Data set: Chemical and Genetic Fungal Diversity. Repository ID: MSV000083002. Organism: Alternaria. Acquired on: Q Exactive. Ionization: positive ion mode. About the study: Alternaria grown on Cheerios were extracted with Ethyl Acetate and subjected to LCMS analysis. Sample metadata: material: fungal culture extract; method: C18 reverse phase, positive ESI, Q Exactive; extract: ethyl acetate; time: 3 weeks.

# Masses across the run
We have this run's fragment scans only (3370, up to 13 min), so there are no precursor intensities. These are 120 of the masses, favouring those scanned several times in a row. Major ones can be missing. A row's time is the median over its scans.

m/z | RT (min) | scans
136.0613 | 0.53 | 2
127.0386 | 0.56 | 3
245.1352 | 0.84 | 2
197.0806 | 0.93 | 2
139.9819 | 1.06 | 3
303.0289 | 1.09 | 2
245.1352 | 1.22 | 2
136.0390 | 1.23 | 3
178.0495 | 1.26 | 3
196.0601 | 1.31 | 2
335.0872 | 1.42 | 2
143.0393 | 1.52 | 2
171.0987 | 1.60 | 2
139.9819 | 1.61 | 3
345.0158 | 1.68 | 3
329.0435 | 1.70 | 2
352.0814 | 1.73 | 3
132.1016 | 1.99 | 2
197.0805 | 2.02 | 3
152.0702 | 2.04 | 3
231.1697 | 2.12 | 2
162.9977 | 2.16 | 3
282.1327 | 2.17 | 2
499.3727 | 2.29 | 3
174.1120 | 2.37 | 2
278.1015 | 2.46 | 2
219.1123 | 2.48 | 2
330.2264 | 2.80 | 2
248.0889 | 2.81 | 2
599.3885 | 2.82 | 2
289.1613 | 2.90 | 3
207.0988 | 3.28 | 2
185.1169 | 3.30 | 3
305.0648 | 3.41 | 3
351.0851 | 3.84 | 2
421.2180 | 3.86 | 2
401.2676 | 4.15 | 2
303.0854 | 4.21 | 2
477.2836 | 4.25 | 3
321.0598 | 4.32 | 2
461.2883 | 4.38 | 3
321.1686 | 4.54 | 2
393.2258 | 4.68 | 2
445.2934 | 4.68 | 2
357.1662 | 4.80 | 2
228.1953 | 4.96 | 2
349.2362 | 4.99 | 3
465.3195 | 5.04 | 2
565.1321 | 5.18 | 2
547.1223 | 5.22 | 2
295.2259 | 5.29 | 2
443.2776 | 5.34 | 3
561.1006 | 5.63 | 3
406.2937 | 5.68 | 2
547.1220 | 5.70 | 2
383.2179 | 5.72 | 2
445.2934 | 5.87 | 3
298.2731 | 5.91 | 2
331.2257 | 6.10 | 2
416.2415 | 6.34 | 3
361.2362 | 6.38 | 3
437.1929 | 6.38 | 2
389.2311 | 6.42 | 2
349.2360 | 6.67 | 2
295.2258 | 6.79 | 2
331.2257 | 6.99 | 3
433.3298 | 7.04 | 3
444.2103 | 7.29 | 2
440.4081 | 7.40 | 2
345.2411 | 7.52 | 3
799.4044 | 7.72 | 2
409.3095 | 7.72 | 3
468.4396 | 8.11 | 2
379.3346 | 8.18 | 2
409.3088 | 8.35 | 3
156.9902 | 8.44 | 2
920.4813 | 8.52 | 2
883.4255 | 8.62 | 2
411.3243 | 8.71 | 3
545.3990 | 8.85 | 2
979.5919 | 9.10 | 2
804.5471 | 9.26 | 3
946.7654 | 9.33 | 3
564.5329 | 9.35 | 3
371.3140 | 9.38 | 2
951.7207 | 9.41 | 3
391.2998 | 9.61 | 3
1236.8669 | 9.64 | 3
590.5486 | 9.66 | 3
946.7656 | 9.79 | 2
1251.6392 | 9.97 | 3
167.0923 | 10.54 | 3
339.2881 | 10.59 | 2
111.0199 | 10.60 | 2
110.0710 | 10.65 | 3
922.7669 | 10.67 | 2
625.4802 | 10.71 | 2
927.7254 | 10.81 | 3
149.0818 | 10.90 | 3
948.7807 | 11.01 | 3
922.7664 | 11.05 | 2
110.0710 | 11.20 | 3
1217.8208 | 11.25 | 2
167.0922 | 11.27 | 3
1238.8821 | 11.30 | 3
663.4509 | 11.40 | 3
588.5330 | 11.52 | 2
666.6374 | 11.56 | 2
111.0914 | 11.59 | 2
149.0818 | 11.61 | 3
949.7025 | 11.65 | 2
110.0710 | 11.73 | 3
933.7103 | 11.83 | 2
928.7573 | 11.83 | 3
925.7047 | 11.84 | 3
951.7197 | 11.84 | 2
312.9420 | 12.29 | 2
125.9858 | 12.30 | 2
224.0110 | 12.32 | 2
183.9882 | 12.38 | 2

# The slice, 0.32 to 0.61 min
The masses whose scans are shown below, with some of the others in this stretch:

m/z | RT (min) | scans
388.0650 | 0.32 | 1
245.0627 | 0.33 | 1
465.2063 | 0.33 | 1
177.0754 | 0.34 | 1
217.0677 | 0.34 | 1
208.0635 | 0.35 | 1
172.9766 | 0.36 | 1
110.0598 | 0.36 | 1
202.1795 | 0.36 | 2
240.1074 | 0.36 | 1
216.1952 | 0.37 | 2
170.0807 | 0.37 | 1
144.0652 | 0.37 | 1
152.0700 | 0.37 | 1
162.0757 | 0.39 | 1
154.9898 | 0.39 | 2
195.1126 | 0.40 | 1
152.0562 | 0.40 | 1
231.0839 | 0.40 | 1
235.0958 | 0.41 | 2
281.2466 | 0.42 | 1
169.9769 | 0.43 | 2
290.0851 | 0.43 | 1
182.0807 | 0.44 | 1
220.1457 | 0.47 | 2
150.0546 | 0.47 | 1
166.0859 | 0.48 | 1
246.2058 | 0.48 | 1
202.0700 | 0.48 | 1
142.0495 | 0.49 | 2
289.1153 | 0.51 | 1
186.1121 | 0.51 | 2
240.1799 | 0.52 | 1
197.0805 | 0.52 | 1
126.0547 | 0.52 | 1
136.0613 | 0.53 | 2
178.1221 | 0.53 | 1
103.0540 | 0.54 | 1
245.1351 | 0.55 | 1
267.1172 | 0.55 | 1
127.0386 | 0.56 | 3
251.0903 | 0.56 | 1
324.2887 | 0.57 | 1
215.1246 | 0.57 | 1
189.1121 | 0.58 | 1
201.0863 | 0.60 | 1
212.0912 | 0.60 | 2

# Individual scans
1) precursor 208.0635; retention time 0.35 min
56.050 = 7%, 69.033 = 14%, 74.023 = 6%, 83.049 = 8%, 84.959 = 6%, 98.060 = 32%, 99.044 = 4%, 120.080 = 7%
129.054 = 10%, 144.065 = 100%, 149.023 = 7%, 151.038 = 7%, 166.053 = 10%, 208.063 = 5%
Ion C7H14NO4S+, likely [M+H]+ of C7H13NO4S; structure open. (p = 0.98). Likely class: Carboxylic acids and derivatives.
Chance of each structure for C7H13NO4S [M+H]+: N-Acetylmethionine sulfoxide, CC(=O)NC(CCS(C)=O)C(=O)O, p=0.46; something else, p=0.54
Peaks: 56.050 C3H6N+; 69.033 C4H5O+; 74.023 C2H4NO2+; 83.049 C5H7O+; 98.060 C5H8NO+; 99.044 C5H7O2+; 129.054 C6H9O3+ (loss of CH5NOS); 144.065 C6H10NO3+ (loss of CH4OS); 166.053 C5H12NO3S+ (loss of C2H2O); 208.063 precursor

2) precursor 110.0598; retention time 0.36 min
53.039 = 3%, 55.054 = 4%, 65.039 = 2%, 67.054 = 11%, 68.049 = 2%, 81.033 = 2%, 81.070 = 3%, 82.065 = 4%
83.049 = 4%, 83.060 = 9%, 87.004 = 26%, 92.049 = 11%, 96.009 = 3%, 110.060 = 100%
Ion C6H8NO+, likely [M+H]+ of C6H7NO; structure open.

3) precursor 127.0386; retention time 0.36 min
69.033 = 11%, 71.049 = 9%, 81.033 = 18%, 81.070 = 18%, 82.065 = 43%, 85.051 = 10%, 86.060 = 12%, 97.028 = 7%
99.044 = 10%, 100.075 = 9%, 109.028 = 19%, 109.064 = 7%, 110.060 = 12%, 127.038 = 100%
Composition C6H7O3+; not identified further.

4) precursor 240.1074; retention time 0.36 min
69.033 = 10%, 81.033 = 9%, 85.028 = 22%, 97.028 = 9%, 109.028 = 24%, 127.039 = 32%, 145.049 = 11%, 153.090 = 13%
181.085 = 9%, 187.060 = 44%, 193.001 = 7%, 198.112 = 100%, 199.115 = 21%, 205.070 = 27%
Ion C8H18NO7+, likely [M+NH4]+ of C8H14O7; structure open. (p = 0.96).
Peaks: 69.033 C4H5O+; 81.033 C5H5O+; 85.028 C4H5O2+; 97.028 C5H5O2+; 109.028 C6H5O2+; 127.039 C6H7O3+; 145.049 C6H9O4+; 187.060 C8H11O5+ (loss of 2 H2O + NH3); 205.070 C8H13O6+ (loss of H2O + NH3)

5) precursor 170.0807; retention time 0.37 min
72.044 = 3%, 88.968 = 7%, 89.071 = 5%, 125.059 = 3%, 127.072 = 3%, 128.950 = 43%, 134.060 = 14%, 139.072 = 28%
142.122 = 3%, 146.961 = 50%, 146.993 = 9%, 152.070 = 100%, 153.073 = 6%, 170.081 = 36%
Ion C8H12NO3+, likely [M+H]+ of C8H11NO3; structure open.

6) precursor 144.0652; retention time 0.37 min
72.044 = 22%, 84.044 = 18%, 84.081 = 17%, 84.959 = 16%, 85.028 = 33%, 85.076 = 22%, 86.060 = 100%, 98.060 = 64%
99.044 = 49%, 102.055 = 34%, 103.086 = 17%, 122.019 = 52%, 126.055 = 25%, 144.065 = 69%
Composition C6H10NO3+; not identified further. Possibly formed in the source. (p = 0.99).
Peaks: 72.044 C3H6NO+ (loss of C3H4O2); 84.044 C4H6NO+ (loss of C2H4O2); 85.028 C4H5O2+ (loss of C2H5NO); 86.060 C4H8NO+ (loss of C2H2O2); 98.060 C5H8NO+ (loss of CH2O2); 99.044 C5H7O2+ (loss of CH3NO); 102.055 C4H8NO2+ (loss of C2H2O); 126.055 C6H8NO2+ (loss of H2O); 144.065 precursor

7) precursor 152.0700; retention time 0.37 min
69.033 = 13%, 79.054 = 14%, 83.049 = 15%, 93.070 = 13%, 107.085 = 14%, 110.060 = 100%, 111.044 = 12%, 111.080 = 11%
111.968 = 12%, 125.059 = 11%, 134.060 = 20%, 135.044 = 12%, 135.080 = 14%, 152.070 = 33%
Appears at about the same time as scan 5, and together they fit one molecule, C8H11NO3, as [M+H]+ there and [M+H-H2O]+ here. The ion is then C8H10NO2+.
Peaks: 69.033 C4H5O+ (loss of C4H5NO); 79.054 C6H7+ (loss of C2H3NO2); 83.049 C5H7O+ (loss of C3H3NO); 93.070 C7H9+ (loss of CHNO2); 110.060 C6H8NO+ (loss of C2H2O); 111.044 C6H7O2+ (loss of C2H3N); 125.059 C7H9O2+ (loss of HCN); 134.060 C8H8NO+ (loss of H2O); 135.044 C8H7O2+ (loss of NH3); 152.070 precursor

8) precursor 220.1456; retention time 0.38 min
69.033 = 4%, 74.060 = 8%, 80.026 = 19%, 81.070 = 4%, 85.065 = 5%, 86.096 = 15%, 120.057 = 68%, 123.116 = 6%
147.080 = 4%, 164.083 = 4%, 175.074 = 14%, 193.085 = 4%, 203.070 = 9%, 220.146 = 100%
Ion C11H23ClNO+, likely [M+H]+ of C11H22ClNO; structure open. (p = 0.84).
Chance of each structure for C11H22ClNO [M+H]+: CC1(C)CC(O)CC(C)(C)N1CCCl (in silico), p=0.17; something else, p=0.83
Peaks: 69.033 C4H5O+; 74.060 C3H8NO+; 80.026 C2H7ClN+; 81.070 C6H9+; 85.065 C5H9O+; 86.096 C5H12N+; 120.057 C5H11ClN+; 123.116 C9H15+; 164.083 C7H15ClNO+ (loss of C4H8); 220.146 precursor

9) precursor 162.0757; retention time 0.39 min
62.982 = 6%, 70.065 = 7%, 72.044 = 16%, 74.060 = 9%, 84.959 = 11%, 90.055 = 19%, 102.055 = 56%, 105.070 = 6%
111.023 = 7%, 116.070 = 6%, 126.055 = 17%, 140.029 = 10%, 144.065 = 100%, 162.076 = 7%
Ion C6H12NO4+, likely [M+H]+ of C6H11NO4; structure open. (p = 0.91).
Peaks: 70.065 C4H8N+ (loss of C2H4O4); 72.044 C3H6NO+ (loss of C3H6O3); 74.060 C3H8NO+ (loss of C3H4O3); 90.055 C3H8NO2+ (loss of C3H4O2); 102.055 C4H8NO2+ (loss of C2H4O2); 116.070 C5H10NO2+ (loss of CH2O2); 126.055 C6H8NO2+ (loss of 2 H2O); 144.065 C6H10NO3+ (loss of H2O); 162.076 precursor

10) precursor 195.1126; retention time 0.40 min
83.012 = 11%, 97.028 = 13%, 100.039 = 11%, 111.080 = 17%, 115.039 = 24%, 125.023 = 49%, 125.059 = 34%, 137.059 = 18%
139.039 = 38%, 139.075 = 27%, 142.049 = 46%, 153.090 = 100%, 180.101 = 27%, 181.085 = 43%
Ion formula probably C10H15N2O2+. A better scan would help confirm this. (p = 0.77).
Peaks: 83.012 C4H3O2+; 97.028 C5H5O2+ (loss of C5H10N2); 100.039 C4H6NO2+ (loss of C6H9N); 111.080 C7H11O+ (loss of C3H4N2O); 125.059 C7H9O2+ (loss of C3H6N2); 137.059 C8H9O2+ (loss of C2H6N2); 139.075 C8H11O2+ (loss of C2H4N2); 153.090 C9H13O2+ (loss of CH2N2)

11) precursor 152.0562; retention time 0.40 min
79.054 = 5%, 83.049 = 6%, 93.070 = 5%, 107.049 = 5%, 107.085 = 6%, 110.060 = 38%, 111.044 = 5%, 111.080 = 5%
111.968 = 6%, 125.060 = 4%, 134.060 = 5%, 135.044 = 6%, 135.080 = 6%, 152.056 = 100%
Ion formula probably C5H6N5O+.

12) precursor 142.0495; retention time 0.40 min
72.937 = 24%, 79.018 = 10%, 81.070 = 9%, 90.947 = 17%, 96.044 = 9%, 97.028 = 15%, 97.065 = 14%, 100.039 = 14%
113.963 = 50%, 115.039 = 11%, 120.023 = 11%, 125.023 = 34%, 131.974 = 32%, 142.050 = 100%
Composition C6H8NO3+; not identified further. A better scan would help confirm this.

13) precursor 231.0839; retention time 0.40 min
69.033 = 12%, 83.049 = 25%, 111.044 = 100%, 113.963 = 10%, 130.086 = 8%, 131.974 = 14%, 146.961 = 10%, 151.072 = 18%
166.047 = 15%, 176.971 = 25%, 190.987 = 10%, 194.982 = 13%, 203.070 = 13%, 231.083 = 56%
Ion formula probably C13H12NO3+. What was isolated is the M+1 isotope of that ion. (p = 0.72)

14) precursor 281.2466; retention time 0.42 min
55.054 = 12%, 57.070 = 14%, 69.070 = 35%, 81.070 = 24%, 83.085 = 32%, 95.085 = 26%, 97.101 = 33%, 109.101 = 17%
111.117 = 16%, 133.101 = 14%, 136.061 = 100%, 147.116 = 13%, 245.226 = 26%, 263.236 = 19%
Composition C18H33O2+; not identified further. (p = 1.00).
Peaks: 55.054 C4H7+; 57.070 C4H9+; 69.070 C5H9+; 81.070 C6H9+; 83.085 C6H11+; 95.085 C7H11+; 97.101 C7H13+; 109.101 C8H13+; 111.117 C8H15+; 133.101 C10H13+; 147.116 C11H15+; 245.226 C18H29+ (loss of 2 H2O); 263.236 C18H31O+ (loss of H2O)

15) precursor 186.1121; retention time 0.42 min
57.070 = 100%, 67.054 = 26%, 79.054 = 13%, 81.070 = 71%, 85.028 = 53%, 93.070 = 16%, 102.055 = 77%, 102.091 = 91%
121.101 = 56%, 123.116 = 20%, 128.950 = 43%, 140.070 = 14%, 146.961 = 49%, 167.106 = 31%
Ion C9H16NO3+, likely [M+H]+ of C9H15NO3; structure open. (p = 0.82).
Chance of each structure for C9H15NO3 [M+H]+: CC(=O)CC(=O)NC(=O)CC(C)C (in silico), p=0.07; 2-methyl-N-(3-oxobutanoyl)butanamide, CCC(C)C(=O)NC(=O)CC(C)=O, p=0.06; N-(3-oxobutanoyl)pentanamide, CCCCC(=O)NC(=O)CC(C)=O, p=0.04; something else, p=0.83
Peaks: 57.070 C4H9+; 67.054 C5H7+; 79.054 C6H7+; 81.070 C6H9+; 85.028 C4H5O2+; 93.070 C7H9+ (loss of C2H7NO3); 102.055 C4H8NO2+ (loss of C5H8O); 102.091 C5H12NO+ (loss of C4H4O2); 140.070 C7H10NO2+ (loss of C2H6O)

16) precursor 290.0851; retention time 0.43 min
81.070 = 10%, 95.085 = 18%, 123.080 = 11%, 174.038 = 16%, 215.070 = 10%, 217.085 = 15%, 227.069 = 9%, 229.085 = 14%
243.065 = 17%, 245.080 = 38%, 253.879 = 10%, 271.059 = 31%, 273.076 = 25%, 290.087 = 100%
Likely metal adduct ion. (p = 0.64)

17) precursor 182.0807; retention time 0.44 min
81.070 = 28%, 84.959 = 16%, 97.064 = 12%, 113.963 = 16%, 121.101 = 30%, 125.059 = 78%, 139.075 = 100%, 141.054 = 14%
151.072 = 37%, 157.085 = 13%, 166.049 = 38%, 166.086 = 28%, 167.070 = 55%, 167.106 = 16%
Ion C9H12NO3+, likely [M+H]+ of C9H11NO3; structure open. (p = 0.73).
Peaks: 81.070 C6H9+; 97.064 C6H9O+ (loss of C3H3NO2); 125.059 C7H9O2+ (loss of C2H3NO); 139.075 C8H11O2+ (loss of HNCO); 141.054 C7H9O3+ (loss of C2H3N); 166.049 C8H8NO3+ (loss of CH4)

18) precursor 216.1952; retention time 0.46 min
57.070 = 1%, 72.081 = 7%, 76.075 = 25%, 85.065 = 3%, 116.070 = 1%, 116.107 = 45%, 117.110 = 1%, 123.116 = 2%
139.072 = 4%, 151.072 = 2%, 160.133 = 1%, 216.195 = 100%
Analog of 4-Hydroxy-1-(2-hydroxyethyl)-2,2,6,6-tetramethylpiperidine (CC1(C)CC(O)CC(C)(C)N1CCO); mass difference +14.0157, +CH2. Formula C12H25NO2, [M+H]+. Treat the relationship as a lead only.
Peaks: 57.070 C4H9+; 72.081 C4H10N+; 76.075 C3H10NO+; 85.065 C5H9O+; 116.107 C6H14NO+; 123.116 C9H15+; 216.195 precursor

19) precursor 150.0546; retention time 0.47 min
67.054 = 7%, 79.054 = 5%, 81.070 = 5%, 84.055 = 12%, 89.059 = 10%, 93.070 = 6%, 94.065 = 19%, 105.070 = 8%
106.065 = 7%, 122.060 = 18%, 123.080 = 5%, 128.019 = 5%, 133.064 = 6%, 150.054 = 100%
Composition C8H8NO2+; not identified further.

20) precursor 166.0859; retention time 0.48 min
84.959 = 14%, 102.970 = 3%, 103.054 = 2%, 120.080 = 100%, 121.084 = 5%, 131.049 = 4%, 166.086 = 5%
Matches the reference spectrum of Phenylalanine. Formula C9H11NO2, ion [M+H]+, structure NC(Cc1ccccc1)C(=O)O.
Peaks: 103.054 C8H7+ (loss of CH5NO2); 120.080 C8H10N+ (loss of CH2O2); 131.049 C9H7O+ (loss of H2O + NH3); 166.086 precursor

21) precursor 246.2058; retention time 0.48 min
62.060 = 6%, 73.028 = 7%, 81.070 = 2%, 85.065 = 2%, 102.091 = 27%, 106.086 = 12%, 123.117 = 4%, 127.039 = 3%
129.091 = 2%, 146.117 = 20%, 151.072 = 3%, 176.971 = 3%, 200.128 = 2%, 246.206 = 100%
Composition C13H28NO3+; not identified further. (p = 0.94).
Peaks: 62.060 C2H8NO+; 73.028 C3H5O2+; 81.070 C6H9+; 85.065 C5H9O+; 102.091 C5H12NO+; 106.086 C4H12NO2+; 123.117 C9H15+; 129.091 C7H13O2+; 146.117 C7H16NO2+; 246.206 precursor

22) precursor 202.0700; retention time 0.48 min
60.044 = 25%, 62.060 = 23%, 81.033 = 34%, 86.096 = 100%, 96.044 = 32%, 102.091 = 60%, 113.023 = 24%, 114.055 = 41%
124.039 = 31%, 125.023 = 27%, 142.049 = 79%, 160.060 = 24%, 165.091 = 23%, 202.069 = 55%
Ion formula probably C8H12NO5+. (p = 0.79).
Chance of each structure for C8H13NO6 [M+H-H2O]+: CC(=O)NC1C(=O)OC(CO)C(O)C1O, p=0.18; something else, p=0.82
Peaks: 60.044 C2H6NO+; 62.060 C2H8NO+; 81.033 C5H5O+; 86.096 C5H12N+; 96.044 C5H6NO+; 102.091 C5H12NO+ (loss of C3O4); 113.023 C5H5O3+ (loss of C3H7NO2); 114.055 C5H8NO2+ (loss of C3H4O3); 124.039 C6H6NO2+ (loss of C2H6O3); 125.023 C6H5O3+ (loss of C2H7NO2); 142.049 C6H8NO3+ (loss of C2H4O2); 160.060 C6H10NO4+ (loss of C2H2O); 202.069 precursor

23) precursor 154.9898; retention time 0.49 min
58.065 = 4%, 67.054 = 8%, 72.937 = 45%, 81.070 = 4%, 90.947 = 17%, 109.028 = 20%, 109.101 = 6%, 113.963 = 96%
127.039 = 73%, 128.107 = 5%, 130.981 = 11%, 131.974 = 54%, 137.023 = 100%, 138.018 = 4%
Probably not a sample metabolite as such: iron adduct ion, FeC4H7N2O+. (p = 0.93)

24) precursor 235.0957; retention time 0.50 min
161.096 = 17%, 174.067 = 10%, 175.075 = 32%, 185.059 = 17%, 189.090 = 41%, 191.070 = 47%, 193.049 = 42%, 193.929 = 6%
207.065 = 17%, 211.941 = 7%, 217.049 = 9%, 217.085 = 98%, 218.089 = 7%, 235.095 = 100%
Ion C13H15O4+, likely [M+H]+ of C13H14O4; structure open. (p = 0.82).
Peaks: 161.096 C11H13O+ (loss of C2H2O3); 174.067 C11H10O2+•; 175.075 C11H11O2+ (loss of C2H4O2); 185.059 C12H9O2+; 189.090 C12H13O2+ (loss of CH2O2); 191.070 C11H11O3+ (loss of C2H4O); 193.049 C10H9O4+ (loss of C3H6); 207.065 C11H11O4+ (loss of C2H4); 217.085 C13H13O3+ (loss of H2O); 235.095 precursor

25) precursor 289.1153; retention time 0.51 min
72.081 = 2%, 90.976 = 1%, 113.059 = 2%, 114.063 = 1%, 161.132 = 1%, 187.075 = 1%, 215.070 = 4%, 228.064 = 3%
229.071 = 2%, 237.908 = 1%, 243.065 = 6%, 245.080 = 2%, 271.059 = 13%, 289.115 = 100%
Ion formula probably C13H18N2NaO4+. Another ion of the same compound would help confirm this.

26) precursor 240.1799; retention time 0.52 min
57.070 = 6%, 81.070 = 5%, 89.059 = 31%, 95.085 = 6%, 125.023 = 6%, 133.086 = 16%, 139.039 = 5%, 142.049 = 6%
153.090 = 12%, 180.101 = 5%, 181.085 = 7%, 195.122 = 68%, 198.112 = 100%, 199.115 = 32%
Ion formula probably C10H26NO5+. A better scan would help confirm this. Some main peaks are unassigned, so the spectrum may be mixed.

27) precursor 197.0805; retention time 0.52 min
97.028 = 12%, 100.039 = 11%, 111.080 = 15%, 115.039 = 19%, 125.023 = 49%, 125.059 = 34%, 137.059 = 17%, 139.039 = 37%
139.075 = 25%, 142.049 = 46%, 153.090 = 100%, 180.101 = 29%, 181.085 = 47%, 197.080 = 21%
Composition C10H13O4+; not identified further. (p = 0.99).
Peaks: 97.028 C5H5O2+; 111.080 C7H11O+ (loss of C3H2O3); 115.039 C5H7O3+ (loss of C5H6O); 125.023 C6H5O3+ (loss of C4H8O); 125.059 C7H9O2+ (loss of C3H4O2); 137.059 C8H9O2+ (loss of C2H4O2); 139.039 C7H7O3+ (loss of C3H6O); 139.075 C8H11O2+ (loss of C2H2O2); 153.090 C9H13O2+ (loss of CO2); 197.080 precursor

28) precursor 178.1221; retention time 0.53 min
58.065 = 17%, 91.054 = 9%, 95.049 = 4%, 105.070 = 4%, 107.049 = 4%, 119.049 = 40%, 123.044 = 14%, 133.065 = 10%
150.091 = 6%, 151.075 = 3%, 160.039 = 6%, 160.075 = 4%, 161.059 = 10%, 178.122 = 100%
Composition C11H16NO+; not identified further. (p = 0.96).
Chance of each structure for C11H16NO [M]+: (2-formylphenyl)methyl-trimethylazanium, C[N+](C)(C)Cc1ccccc1C=O, p=0.25; trimethyl(phenacyl)azanium, C[N+](C)(C)CC(=O)c1ccccc1, p=0.04; (3-formylphenyl)methyl-trimethylazanium, C[N+](C)(C)Cc1cccc(C=O)c1, p=0.03; something else, p=0.68
Peaks: 58.065 C3H8N+; 91.054 C7H7+ (loss of C4H9NO); 95.049 C6H7O+ (loss of C5H9N); 105.070 C8H9+ (loss of C3H7NO); 107.049 C7H7O+ (loss of C4H9N); 119.049 C8H7O+ (loss of C3H9N); 133.065 C9H9O+ (loss of C2H7N); 150.091 C9H12NO+ (loss of C2H4); 178.122 precursor

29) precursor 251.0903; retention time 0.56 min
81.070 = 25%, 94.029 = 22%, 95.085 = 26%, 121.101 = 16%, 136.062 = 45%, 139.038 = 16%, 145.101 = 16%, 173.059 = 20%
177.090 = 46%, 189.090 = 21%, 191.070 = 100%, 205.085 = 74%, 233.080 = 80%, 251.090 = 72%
Ion C13H15O5+; neutral C13H14O5, RDBE 7; structure open.
Peaks: 81.070 C6H9+; 95.085 C7H11+; 121.101 C9H13+; 139.038 C7H7O3+; 145.101 C11H13+; 173.059 C11H9O2+ (loss of C2H6O3); 177.090 C11H13O2+ (loss of C2H2O3); 189.090 C12H13O2+ (loss of CH2O3); 191.070 C11H11O3+ (loss of C2H4O2); 205.085 C12H13O3+ (loss of CH2O2); 233.080 C13H13O4+ (loss of H2O); 251.090 precursor

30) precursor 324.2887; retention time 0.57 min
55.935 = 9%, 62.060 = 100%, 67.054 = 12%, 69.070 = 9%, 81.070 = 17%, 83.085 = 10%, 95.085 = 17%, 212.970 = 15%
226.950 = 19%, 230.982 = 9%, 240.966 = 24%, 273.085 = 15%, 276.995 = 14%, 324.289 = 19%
[M+H]+ of NAE 18:2, C20H37NO2 (rule-based lipid annotation).
Peaks: 62.060 C2H8NO+; 67.054 C5H7+; 69.070 C5H9+; 81.070 C6H9+; 83.085 C6H11+; 95.085 C7H11+; 324.289 precursor

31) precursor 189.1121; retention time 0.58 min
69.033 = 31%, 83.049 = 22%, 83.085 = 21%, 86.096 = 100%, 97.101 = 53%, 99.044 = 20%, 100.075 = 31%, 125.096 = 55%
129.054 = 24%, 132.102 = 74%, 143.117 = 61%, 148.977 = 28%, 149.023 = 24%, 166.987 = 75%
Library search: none. No formula scored well. Losses from the precursor: CH2O2 + H2O to 125.096. Small ions: 143.117 C7H15N2O+, 132.102 C6H14NO2+, 129.054 C6H9O3+, 125.096 C8H13O+, 99.044 C5H7O2+, 97.101 C7H13+, 86.096 C5H12N+, 83.085 C6H11+, 83.049 C5H7O+, 69.033 C4H5O+. Often a marker: 86.096 (leucine or isoleucine immonium); isomers are possible.

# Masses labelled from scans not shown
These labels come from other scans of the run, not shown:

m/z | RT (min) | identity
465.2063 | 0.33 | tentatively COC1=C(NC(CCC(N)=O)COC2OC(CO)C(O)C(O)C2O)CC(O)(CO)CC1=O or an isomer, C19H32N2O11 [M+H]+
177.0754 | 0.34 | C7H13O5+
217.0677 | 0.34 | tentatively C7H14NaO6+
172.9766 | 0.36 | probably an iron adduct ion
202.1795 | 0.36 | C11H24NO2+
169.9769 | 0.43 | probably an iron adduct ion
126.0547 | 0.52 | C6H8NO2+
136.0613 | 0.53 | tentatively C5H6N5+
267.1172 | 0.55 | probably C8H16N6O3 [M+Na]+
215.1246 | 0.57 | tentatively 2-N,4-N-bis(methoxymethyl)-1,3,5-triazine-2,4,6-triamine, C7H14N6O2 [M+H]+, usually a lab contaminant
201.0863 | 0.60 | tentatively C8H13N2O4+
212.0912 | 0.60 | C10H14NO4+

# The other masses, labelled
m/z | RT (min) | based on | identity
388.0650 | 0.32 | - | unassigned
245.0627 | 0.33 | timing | probably [M+Na]+ of the molecule that gives 240.1074 (C8H14O7)
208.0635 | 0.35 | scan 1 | probably C7H13NO4S [M+H]+
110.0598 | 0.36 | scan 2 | probably C6H7NO [M+H]+
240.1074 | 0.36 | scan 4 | probably C8H14O7 [M+NH4]+
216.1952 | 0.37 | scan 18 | probably C12H25NO2 [M+H]+
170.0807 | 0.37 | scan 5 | probably C8H11NO3 [M+H]+
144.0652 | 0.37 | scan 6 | C6H10NO3+
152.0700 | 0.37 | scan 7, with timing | probably [M+H-H2O]+ of the molecule that gives 170.0807 (C8H11NO3)
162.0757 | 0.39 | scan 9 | probably C6H11NO4 [M+H]+
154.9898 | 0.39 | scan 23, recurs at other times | probably an iron adduct ion (perhaps background, or a peak's tail)
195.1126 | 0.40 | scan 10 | tentatively C10H15N2O2+
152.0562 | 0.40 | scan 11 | tentatively C5H6N5O+
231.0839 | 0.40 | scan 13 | perhaps an isotope peak of C13H12NO3+
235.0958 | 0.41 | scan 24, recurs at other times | probably C13H14O4 [M+H]+ (perhaps background, or a peak's tail)
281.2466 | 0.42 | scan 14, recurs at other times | C18H33O2+ (perhaps background, or a peak's tail)
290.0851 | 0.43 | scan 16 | probably a metal adduct ion
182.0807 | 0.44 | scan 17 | probably C9H11NO3 [M+H]+
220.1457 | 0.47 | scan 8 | probably C11H22ClNO [M+H]+
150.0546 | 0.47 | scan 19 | probably C8H8NO2+
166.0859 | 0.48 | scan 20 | putatively Phenylalanine, C9H11NO2 [M+H]+
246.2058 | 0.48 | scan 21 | C13H28NO3+
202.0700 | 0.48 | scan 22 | tentatively C8H12NO5+
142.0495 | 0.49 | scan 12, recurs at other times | probably C6H8NO3+ (perhaps background, or a peak's tail)
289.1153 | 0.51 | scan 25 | tentatively C13H18N2NaO4+
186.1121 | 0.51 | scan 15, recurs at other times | probably C9H15NO3 [M+H]+ (perhaps background, or a peak's tail)
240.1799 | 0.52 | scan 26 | tentatively C10H26NO5+ (the spectrum may be mixed)
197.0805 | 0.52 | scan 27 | C10H13O4+
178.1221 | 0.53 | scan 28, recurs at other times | C11H16NO+ (perhaps background, or a peak's tail)
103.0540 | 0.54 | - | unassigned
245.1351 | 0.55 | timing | probably [M+H]+ of the molecule that gives 267.1172 (C8H16N6O3)
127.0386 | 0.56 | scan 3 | probably C6H7O3+
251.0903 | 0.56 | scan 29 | C13H15O5+
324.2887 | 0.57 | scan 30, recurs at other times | NAE 18:2, C20H37NO2 [M+H]+ (perhaps background, or a peak's tail)
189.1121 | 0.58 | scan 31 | unassigned

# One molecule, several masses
- At 0.36 min, 2 masses probably come from one molecule, C8H14O7: 240.1074 [M+NH4]+ and 245.0627 [M+Na]+.
- At 0.37 min, 2 masses probably come from one molecule, C8H11NO3: 170.0807 [M+H]+ and 152.0700 [M+H-H2O]+.
- At 0.55 min, 2 masses probably come from one molecule, C8H16N6O3: 267.1172 [M+Na]+ and 245.1351 [M+H]+.